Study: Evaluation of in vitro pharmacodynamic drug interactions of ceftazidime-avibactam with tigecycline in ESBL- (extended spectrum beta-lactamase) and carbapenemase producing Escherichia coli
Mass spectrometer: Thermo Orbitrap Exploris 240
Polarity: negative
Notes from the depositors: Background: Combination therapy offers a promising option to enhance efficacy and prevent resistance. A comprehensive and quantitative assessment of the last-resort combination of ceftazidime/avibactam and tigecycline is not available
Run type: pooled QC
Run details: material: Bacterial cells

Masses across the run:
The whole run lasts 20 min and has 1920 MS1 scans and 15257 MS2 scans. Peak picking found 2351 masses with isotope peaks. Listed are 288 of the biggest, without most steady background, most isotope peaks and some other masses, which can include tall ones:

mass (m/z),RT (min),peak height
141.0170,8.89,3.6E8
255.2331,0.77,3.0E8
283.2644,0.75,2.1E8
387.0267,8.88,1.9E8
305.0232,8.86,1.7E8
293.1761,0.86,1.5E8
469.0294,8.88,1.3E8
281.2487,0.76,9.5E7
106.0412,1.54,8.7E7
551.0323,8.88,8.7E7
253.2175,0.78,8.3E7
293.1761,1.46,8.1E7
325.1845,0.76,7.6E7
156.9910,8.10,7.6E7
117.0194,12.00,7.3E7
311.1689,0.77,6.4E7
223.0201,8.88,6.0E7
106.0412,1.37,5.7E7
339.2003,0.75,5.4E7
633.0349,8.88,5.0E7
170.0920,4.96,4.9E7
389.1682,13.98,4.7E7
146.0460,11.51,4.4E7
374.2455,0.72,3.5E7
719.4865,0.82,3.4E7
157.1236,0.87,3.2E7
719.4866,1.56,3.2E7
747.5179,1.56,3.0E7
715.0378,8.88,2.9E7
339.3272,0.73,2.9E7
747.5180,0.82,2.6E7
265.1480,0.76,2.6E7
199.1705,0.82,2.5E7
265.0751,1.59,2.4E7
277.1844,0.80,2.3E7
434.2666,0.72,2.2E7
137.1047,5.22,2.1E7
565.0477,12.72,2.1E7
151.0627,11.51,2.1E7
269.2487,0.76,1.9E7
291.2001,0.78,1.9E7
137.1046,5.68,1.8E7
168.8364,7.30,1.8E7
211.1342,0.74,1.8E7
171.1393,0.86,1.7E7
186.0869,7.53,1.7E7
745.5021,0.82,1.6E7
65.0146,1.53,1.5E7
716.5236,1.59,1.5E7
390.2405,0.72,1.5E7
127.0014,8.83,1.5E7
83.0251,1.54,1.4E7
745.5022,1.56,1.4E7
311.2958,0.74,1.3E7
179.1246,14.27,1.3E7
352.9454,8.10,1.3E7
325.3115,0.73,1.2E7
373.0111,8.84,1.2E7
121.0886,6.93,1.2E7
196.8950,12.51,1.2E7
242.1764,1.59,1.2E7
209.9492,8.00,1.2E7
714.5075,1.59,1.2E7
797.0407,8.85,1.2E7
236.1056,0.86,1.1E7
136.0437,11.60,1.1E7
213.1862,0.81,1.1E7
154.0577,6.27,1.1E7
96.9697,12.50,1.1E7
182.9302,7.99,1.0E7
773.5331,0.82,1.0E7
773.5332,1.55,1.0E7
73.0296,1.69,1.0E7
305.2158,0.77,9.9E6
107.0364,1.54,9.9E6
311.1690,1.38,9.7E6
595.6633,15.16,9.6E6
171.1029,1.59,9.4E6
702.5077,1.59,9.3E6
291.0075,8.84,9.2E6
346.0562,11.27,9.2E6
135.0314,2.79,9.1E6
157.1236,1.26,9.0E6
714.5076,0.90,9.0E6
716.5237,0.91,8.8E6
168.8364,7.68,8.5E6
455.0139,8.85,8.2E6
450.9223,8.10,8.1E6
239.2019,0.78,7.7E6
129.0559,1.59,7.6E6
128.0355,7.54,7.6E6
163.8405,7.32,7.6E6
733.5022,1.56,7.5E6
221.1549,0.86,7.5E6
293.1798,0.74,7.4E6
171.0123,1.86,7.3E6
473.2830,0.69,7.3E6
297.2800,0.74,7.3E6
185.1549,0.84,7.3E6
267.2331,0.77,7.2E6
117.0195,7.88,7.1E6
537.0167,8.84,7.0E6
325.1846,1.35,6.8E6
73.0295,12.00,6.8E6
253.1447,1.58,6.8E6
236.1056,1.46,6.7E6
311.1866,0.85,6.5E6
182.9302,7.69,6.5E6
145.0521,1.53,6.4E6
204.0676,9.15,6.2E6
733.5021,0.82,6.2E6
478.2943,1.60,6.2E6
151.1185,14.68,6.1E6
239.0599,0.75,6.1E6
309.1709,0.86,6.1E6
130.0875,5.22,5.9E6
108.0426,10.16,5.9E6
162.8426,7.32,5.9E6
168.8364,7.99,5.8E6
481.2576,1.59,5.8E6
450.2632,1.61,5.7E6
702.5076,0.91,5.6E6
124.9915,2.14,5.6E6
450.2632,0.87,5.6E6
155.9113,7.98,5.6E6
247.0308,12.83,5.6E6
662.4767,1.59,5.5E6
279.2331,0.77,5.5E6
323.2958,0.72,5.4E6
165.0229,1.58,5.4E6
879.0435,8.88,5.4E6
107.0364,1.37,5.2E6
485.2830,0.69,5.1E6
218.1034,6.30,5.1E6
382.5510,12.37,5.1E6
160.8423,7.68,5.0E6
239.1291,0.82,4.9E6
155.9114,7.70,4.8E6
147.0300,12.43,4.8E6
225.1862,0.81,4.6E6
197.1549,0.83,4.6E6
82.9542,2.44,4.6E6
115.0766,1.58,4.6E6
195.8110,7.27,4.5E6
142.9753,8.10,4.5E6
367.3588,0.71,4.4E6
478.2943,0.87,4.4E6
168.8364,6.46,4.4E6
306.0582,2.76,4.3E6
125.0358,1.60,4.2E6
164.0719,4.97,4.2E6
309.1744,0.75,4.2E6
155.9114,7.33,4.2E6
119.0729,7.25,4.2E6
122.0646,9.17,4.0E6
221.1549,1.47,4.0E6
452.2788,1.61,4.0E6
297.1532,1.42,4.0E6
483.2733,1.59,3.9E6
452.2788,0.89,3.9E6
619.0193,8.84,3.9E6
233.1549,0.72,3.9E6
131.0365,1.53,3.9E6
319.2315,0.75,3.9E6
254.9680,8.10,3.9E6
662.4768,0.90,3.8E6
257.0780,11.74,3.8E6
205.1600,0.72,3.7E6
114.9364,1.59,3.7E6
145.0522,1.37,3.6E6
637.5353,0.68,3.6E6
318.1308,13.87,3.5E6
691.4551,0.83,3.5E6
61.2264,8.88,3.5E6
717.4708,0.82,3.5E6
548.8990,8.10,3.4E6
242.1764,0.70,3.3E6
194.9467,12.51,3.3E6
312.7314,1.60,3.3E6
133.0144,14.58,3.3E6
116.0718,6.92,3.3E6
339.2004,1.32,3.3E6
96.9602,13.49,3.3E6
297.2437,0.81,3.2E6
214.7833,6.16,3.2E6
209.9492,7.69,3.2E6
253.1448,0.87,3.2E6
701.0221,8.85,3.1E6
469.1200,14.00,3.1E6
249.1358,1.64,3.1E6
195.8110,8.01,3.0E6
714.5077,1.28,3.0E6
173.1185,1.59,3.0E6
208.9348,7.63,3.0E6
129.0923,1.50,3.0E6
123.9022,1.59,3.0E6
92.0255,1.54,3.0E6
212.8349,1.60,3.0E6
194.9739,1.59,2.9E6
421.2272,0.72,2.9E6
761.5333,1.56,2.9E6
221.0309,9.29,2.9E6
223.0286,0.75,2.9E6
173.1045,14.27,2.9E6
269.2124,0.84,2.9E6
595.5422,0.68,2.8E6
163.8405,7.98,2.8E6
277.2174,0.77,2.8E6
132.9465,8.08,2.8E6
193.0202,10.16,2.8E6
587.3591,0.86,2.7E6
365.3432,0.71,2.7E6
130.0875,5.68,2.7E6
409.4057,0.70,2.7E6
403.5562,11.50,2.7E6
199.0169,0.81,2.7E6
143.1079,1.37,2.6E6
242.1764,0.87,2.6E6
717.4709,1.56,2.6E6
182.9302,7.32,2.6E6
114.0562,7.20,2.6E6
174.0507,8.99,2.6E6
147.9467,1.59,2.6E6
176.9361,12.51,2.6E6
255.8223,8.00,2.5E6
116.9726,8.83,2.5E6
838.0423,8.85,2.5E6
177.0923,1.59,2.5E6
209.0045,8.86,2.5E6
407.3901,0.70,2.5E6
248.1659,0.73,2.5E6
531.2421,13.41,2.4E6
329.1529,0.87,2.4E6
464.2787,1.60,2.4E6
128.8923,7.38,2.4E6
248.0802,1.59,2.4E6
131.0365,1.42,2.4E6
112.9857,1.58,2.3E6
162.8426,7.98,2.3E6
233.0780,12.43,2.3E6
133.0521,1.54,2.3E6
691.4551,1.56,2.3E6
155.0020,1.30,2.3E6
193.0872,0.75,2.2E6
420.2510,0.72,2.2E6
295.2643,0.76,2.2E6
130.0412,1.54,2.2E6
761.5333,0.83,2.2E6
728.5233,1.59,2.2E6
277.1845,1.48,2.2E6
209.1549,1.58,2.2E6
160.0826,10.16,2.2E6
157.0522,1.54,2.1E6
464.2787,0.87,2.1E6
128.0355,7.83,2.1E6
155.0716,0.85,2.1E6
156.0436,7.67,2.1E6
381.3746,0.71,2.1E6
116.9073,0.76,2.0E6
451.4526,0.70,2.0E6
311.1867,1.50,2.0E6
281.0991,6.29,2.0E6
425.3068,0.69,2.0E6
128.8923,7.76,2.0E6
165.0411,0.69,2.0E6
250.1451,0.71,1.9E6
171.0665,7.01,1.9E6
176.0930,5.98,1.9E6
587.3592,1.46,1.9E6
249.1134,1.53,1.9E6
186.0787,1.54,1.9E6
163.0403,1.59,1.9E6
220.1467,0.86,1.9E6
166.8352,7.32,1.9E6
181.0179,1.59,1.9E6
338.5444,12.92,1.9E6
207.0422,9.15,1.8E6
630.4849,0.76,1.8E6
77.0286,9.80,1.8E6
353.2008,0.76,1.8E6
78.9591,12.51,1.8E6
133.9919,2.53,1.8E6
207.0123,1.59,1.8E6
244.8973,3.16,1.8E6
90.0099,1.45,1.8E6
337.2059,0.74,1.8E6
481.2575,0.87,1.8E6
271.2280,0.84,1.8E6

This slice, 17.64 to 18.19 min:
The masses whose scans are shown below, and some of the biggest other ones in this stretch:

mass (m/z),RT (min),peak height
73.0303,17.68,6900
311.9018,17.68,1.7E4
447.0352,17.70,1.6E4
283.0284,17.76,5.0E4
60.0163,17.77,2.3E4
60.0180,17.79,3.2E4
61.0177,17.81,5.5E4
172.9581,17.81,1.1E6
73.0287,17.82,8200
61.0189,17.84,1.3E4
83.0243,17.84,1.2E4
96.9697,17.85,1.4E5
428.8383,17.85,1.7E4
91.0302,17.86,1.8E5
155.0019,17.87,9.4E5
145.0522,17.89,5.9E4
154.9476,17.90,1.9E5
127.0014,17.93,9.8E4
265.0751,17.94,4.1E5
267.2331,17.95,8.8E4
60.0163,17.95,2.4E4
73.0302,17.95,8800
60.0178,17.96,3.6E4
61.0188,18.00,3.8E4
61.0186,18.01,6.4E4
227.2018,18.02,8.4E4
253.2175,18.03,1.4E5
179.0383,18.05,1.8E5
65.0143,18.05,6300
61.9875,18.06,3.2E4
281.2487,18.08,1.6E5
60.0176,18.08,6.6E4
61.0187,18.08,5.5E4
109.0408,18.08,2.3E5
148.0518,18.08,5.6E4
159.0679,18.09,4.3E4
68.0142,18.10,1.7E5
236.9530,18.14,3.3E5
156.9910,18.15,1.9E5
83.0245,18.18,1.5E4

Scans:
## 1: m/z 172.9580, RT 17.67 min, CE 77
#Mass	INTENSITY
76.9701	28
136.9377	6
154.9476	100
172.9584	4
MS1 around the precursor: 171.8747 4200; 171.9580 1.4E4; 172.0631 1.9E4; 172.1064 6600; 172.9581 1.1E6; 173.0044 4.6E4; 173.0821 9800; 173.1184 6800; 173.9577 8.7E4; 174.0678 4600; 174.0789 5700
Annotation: Ion formula probably C2H5O5S2-. This ion alone may not settle the call.
Fragment ions:
  76.9701: CHO2S- (CH4O3S lost)
  136.9377: C2HO3S2- (2 H2O lost)
  154.9476: C2H3O4S2- (H2O lost)
  172.9584: C2H5O5S2- (precursor)

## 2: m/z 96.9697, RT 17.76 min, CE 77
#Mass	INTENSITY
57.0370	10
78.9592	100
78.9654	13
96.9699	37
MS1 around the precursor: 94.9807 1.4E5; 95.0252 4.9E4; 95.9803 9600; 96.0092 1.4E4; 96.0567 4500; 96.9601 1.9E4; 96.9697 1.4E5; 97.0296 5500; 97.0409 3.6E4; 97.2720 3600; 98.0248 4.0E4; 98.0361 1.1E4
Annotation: Ion formula probably CH2ClO3-.
Fragment ions:
  78.9592: CClO2- (H2O lost)
  96.9699: CH2ClO3- (precursor)
Structure candidates for CH3ClO3 [M-H]-, most likely first:
  chloromethanetriol, OC(O)(O)Cl (37%)
  none of these (63%)

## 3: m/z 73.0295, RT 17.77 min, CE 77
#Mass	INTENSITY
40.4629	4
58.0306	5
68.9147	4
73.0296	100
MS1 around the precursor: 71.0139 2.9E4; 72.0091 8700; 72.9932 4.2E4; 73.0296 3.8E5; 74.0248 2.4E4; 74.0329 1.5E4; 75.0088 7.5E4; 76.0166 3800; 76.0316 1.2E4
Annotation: The ion is C3H5O2-. A better scan would help confirm this.

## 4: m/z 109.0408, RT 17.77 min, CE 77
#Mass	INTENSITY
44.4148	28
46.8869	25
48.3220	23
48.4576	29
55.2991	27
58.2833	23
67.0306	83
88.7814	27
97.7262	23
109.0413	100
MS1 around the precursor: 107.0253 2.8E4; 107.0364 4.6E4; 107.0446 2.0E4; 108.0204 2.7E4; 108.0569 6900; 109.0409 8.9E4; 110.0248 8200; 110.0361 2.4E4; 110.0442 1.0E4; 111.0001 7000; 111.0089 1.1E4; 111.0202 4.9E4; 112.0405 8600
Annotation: The ion is C5H5N2O-. A better scan would help confirm this. Much of the strong signal is not assigned to this ion.

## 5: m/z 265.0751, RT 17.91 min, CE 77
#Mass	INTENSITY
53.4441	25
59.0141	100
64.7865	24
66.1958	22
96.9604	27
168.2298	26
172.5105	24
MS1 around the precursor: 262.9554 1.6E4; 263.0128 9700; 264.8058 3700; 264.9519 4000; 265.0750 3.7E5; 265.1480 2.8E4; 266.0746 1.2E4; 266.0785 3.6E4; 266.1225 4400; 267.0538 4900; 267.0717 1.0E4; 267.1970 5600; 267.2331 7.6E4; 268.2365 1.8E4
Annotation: Ion C10H17O6S-, likely [M-H]- of C10H18O6S; structure open. A better scan would help confirm this.
Fragment ions:
  59.0141: C2H3O2-
  96.9604: HO4S-

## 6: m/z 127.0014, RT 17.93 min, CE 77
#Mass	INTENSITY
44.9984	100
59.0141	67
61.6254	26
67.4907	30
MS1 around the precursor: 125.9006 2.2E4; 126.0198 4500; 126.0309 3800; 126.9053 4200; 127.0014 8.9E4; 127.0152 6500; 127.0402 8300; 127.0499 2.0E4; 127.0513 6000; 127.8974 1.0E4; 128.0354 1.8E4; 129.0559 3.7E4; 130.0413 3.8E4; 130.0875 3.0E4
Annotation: Reads as salt cluster ion (C3H4O4Na-).

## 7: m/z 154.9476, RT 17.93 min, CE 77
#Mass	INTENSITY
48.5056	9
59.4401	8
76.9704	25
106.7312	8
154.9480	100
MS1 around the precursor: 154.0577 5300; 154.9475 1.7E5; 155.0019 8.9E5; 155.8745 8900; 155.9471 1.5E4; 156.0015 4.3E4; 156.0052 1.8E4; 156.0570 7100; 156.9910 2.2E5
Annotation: Ion formula probably C2H3O4S2-. A better scan would help confirm this. The spectrum may be mixed.
Fragment ions:
  76.9704: CHO2S- (CH2O2S lost)
  154.9480: C2H3O4S2- (precursor)

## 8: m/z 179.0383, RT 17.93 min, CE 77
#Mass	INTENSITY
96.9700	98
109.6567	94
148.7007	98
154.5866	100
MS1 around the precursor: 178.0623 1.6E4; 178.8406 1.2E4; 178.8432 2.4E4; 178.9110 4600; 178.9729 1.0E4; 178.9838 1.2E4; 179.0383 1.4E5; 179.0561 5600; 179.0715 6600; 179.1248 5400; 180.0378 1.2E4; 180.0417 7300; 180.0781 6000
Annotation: Ion formula probably C6H11O4S-. This ion alone may not settle the call. Much of the strong signal is not assigned to this ion.

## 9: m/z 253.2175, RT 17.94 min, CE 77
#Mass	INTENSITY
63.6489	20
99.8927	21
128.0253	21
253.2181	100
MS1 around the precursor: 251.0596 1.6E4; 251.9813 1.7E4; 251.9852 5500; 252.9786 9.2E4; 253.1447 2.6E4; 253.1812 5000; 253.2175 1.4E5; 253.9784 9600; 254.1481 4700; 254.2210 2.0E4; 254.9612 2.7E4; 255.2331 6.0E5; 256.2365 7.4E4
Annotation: The ion is C16H29O2-. A better scan would help confirm this.

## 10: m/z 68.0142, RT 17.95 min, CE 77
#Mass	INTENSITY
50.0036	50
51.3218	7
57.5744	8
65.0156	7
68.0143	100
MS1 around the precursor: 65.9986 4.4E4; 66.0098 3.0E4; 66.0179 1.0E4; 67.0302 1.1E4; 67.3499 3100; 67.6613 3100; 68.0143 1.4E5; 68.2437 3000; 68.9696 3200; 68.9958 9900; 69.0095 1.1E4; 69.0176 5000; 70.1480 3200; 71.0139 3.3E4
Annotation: Ion C3H2NO-, likely [M-H]- of C3H3NO; structure open. A better scan would help confirm this.
Fragment ions:
  50.0036: C3N- (H2O lost)
  68.0143: C3H2NO- (precursor)

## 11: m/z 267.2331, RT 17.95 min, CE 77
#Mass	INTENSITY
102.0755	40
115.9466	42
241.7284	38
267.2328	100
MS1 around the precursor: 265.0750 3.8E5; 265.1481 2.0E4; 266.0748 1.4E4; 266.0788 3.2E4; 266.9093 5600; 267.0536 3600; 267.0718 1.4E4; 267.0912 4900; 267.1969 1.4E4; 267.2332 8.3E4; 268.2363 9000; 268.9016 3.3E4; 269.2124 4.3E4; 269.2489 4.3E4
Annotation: Ion formula probably C17H31O2-. Much of the strong signal is not assigned to this ion.

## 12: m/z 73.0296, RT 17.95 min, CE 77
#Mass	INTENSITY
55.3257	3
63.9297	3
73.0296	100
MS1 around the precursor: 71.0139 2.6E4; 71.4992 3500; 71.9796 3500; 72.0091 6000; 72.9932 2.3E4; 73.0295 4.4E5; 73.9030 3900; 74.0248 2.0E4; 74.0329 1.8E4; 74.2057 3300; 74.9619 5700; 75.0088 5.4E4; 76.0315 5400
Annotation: Ion formula probably C3H5O2-. A better scan would help confirm this.

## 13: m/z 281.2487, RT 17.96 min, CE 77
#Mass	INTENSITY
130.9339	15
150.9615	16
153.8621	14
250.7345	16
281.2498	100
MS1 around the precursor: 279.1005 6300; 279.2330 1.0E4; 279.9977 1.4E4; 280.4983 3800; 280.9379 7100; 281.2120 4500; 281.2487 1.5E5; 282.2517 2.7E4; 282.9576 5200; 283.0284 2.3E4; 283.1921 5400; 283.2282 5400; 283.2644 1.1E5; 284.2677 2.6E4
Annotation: The ion is C18H33O2-.

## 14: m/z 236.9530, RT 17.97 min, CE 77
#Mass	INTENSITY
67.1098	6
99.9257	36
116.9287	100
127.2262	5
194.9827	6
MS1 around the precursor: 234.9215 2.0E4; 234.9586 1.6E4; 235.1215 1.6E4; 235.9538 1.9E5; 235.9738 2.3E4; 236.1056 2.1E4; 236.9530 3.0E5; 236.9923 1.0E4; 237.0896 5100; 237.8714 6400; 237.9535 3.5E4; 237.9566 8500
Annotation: Likely inorganic or metal-containing ion. A better scan would help confirm this.

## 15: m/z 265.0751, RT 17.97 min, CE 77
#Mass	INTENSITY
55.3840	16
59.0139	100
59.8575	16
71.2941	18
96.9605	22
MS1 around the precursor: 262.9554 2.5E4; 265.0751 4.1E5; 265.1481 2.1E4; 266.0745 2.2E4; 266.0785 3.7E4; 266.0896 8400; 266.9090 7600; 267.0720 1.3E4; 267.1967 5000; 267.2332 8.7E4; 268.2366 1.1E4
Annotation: Ion C10H17O6S-, likely [M-H]- of C10H18O6S; structure open. A better scan would help confirm this.
Fragment ions:
  59.0139: C2H3O2-
  96.9605: HO4S-

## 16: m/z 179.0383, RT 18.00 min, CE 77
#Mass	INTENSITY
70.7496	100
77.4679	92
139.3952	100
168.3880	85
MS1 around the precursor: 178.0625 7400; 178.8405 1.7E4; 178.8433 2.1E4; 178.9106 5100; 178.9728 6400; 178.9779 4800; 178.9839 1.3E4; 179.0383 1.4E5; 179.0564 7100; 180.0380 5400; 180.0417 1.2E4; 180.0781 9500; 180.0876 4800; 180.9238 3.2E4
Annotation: Ion formula probably C6H11O4S-. A better scan would help confirm this. Much of the strong signal is not assigned to this ion.

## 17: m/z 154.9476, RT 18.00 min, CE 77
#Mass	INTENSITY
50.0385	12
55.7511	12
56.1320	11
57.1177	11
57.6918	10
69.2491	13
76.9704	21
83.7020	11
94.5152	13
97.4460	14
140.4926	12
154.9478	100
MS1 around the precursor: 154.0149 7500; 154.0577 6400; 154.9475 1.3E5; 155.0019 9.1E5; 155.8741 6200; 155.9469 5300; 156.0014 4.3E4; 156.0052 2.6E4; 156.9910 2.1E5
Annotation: Ion formula probably C2H3O4S2-. A better scan would help confirm this. The spectrum may be mixed.

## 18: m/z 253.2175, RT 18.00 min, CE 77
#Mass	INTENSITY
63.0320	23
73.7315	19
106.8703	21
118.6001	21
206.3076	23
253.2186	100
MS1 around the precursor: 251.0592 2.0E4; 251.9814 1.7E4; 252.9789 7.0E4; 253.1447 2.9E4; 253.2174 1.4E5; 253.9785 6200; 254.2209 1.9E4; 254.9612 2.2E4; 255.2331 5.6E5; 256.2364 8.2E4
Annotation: The ion is C16H29O2-. A better scan would help confirm this. Much of the strong signal is not assigned to this ion.

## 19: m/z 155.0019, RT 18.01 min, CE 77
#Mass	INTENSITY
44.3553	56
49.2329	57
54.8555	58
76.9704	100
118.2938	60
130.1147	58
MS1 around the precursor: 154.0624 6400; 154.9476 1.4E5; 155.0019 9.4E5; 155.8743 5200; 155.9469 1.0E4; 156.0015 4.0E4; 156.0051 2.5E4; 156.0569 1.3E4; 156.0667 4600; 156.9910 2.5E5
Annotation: The ion is C3H7O5S-. A better scan would help confirm this.

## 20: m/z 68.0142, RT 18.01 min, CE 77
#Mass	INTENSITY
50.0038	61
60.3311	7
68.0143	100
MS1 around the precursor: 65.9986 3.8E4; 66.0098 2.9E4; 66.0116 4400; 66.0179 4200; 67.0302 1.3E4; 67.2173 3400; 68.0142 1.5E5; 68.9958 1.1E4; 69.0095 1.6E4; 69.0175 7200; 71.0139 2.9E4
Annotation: Ion C3H2NO-, likely [M-H]- of C3H3NO; structure open. A better scan would help confirm this.
Fragment ions:
  50.0038: C3N- (H2O lost)
  68.0143: C3H2NO- (precursor)

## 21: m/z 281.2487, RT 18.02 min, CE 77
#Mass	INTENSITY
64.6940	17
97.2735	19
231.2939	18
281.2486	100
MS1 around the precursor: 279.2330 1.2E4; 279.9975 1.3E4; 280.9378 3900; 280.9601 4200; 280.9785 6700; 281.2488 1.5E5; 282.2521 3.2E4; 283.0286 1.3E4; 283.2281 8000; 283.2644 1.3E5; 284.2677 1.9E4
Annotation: The ion is C18H33O2-. A better scan would help confirm this.

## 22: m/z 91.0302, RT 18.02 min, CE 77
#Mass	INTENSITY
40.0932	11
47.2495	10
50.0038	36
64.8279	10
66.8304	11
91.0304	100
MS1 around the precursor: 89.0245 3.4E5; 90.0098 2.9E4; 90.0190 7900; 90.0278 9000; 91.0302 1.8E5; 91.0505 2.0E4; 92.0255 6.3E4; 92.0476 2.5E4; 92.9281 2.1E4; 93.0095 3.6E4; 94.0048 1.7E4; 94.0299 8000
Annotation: The ion is C5H3N2-. A better scan would help confirm this.

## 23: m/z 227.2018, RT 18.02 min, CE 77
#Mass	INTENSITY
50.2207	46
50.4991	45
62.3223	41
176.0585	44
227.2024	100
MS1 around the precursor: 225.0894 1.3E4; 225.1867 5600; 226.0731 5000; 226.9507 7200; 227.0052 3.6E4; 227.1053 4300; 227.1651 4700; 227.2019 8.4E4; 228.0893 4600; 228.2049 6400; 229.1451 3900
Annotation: The ion is C14H27O2-. A better scan would help confirm this. Much of the strong signal is not assigned to this ion.

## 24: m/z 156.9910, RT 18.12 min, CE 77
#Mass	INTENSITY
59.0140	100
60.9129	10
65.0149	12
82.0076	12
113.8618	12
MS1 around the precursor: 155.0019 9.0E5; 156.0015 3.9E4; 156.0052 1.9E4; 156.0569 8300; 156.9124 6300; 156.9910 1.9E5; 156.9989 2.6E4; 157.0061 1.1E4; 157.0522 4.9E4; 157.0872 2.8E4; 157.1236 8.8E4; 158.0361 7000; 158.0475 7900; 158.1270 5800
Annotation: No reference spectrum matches. No formula scored well. Mass differences fit H3PO4 to 59.0140. The spectrum may be mixed.

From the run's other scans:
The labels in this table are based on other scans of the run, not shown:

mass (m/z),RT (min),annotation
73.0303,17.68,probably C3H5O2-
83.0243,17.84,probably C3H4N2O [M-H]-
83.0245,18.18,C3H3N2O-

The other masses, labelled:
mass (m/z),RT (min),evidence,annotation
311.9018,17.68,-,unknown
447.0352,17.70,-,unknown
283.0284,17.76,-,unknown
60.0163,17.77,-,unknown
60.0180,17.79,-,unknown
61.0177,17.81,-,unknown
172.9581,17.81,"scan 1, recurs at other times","tentatively C2H5O5S2- (perhaps background, or a peak's tail)"
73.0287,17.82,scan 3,probably C3H5O2-
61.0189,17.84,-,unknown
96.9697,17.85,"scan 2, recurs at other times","tentatively CH2ClO3- (perhaps background, or a peak's tail)"
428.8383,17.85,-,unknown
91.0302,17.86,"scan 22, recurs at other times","probably C5H3N2- (perhaps background, or a peak's tail)"
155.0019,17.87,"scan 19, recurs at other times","probably C3H7O5S- (perhaps background, or a peak's tail)"
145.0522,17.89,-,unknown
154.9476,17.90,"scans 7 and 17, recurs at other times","tentatively C2H3O4S2- (the spectrum may be mixed) (perhaps background, or a peak's tail)"
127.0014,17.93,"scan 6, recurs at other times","probably a salt cluster ion (perhaps background, or a peak's tail)"
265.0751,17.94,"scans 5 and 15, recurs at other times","probably C10H18O6S [M-H]- (perhaps background, or a peak's tail)"
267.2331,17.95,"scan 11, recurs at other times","tentatively C17H31O2- (the spectrum may be mixed) (perhaps background, or a peak's tail)"
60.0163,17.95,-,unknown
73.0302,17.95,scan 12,tentatively C3H5O2-
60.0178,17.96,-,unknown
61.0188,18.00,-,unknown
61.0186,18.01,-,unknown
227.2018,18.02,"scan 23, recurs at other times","probably C14H27O2- (the spectrum may be mixed) (perhaps background, or a peak's tail)"
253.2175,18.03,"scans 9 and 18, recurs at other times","probably C16H29O2- (perhaps background, or a peak's tail)"
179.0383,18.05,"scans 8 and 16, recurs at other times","tentatively C6H11O4S- (the spectrum may be mixed) (perhaps background, or a peak's tail)"
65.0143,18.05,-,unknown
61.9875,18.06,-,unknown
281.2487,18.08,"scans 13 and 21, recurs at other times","probably C18H33O2- (perhaps background, or a peak's tail)"
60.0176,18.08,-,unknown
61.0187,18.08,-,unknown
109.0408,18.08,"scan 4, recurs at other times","probably C5H5N2O- (the spectrum may be mixed) (perhaps background, or a peak's tail)"
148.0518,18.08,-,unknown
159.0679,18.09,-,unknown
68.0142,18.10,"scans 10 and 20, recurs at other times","probably C3H3NO [M-H]- (perhaps background, or a peak's tail)"
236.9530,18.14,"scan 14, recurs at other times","probably an inorganic or metal-containing ion (perhaps background, or a peak's tail)"
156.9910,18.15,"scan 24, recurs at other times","unknown (perhaps background, or a peak's tail)"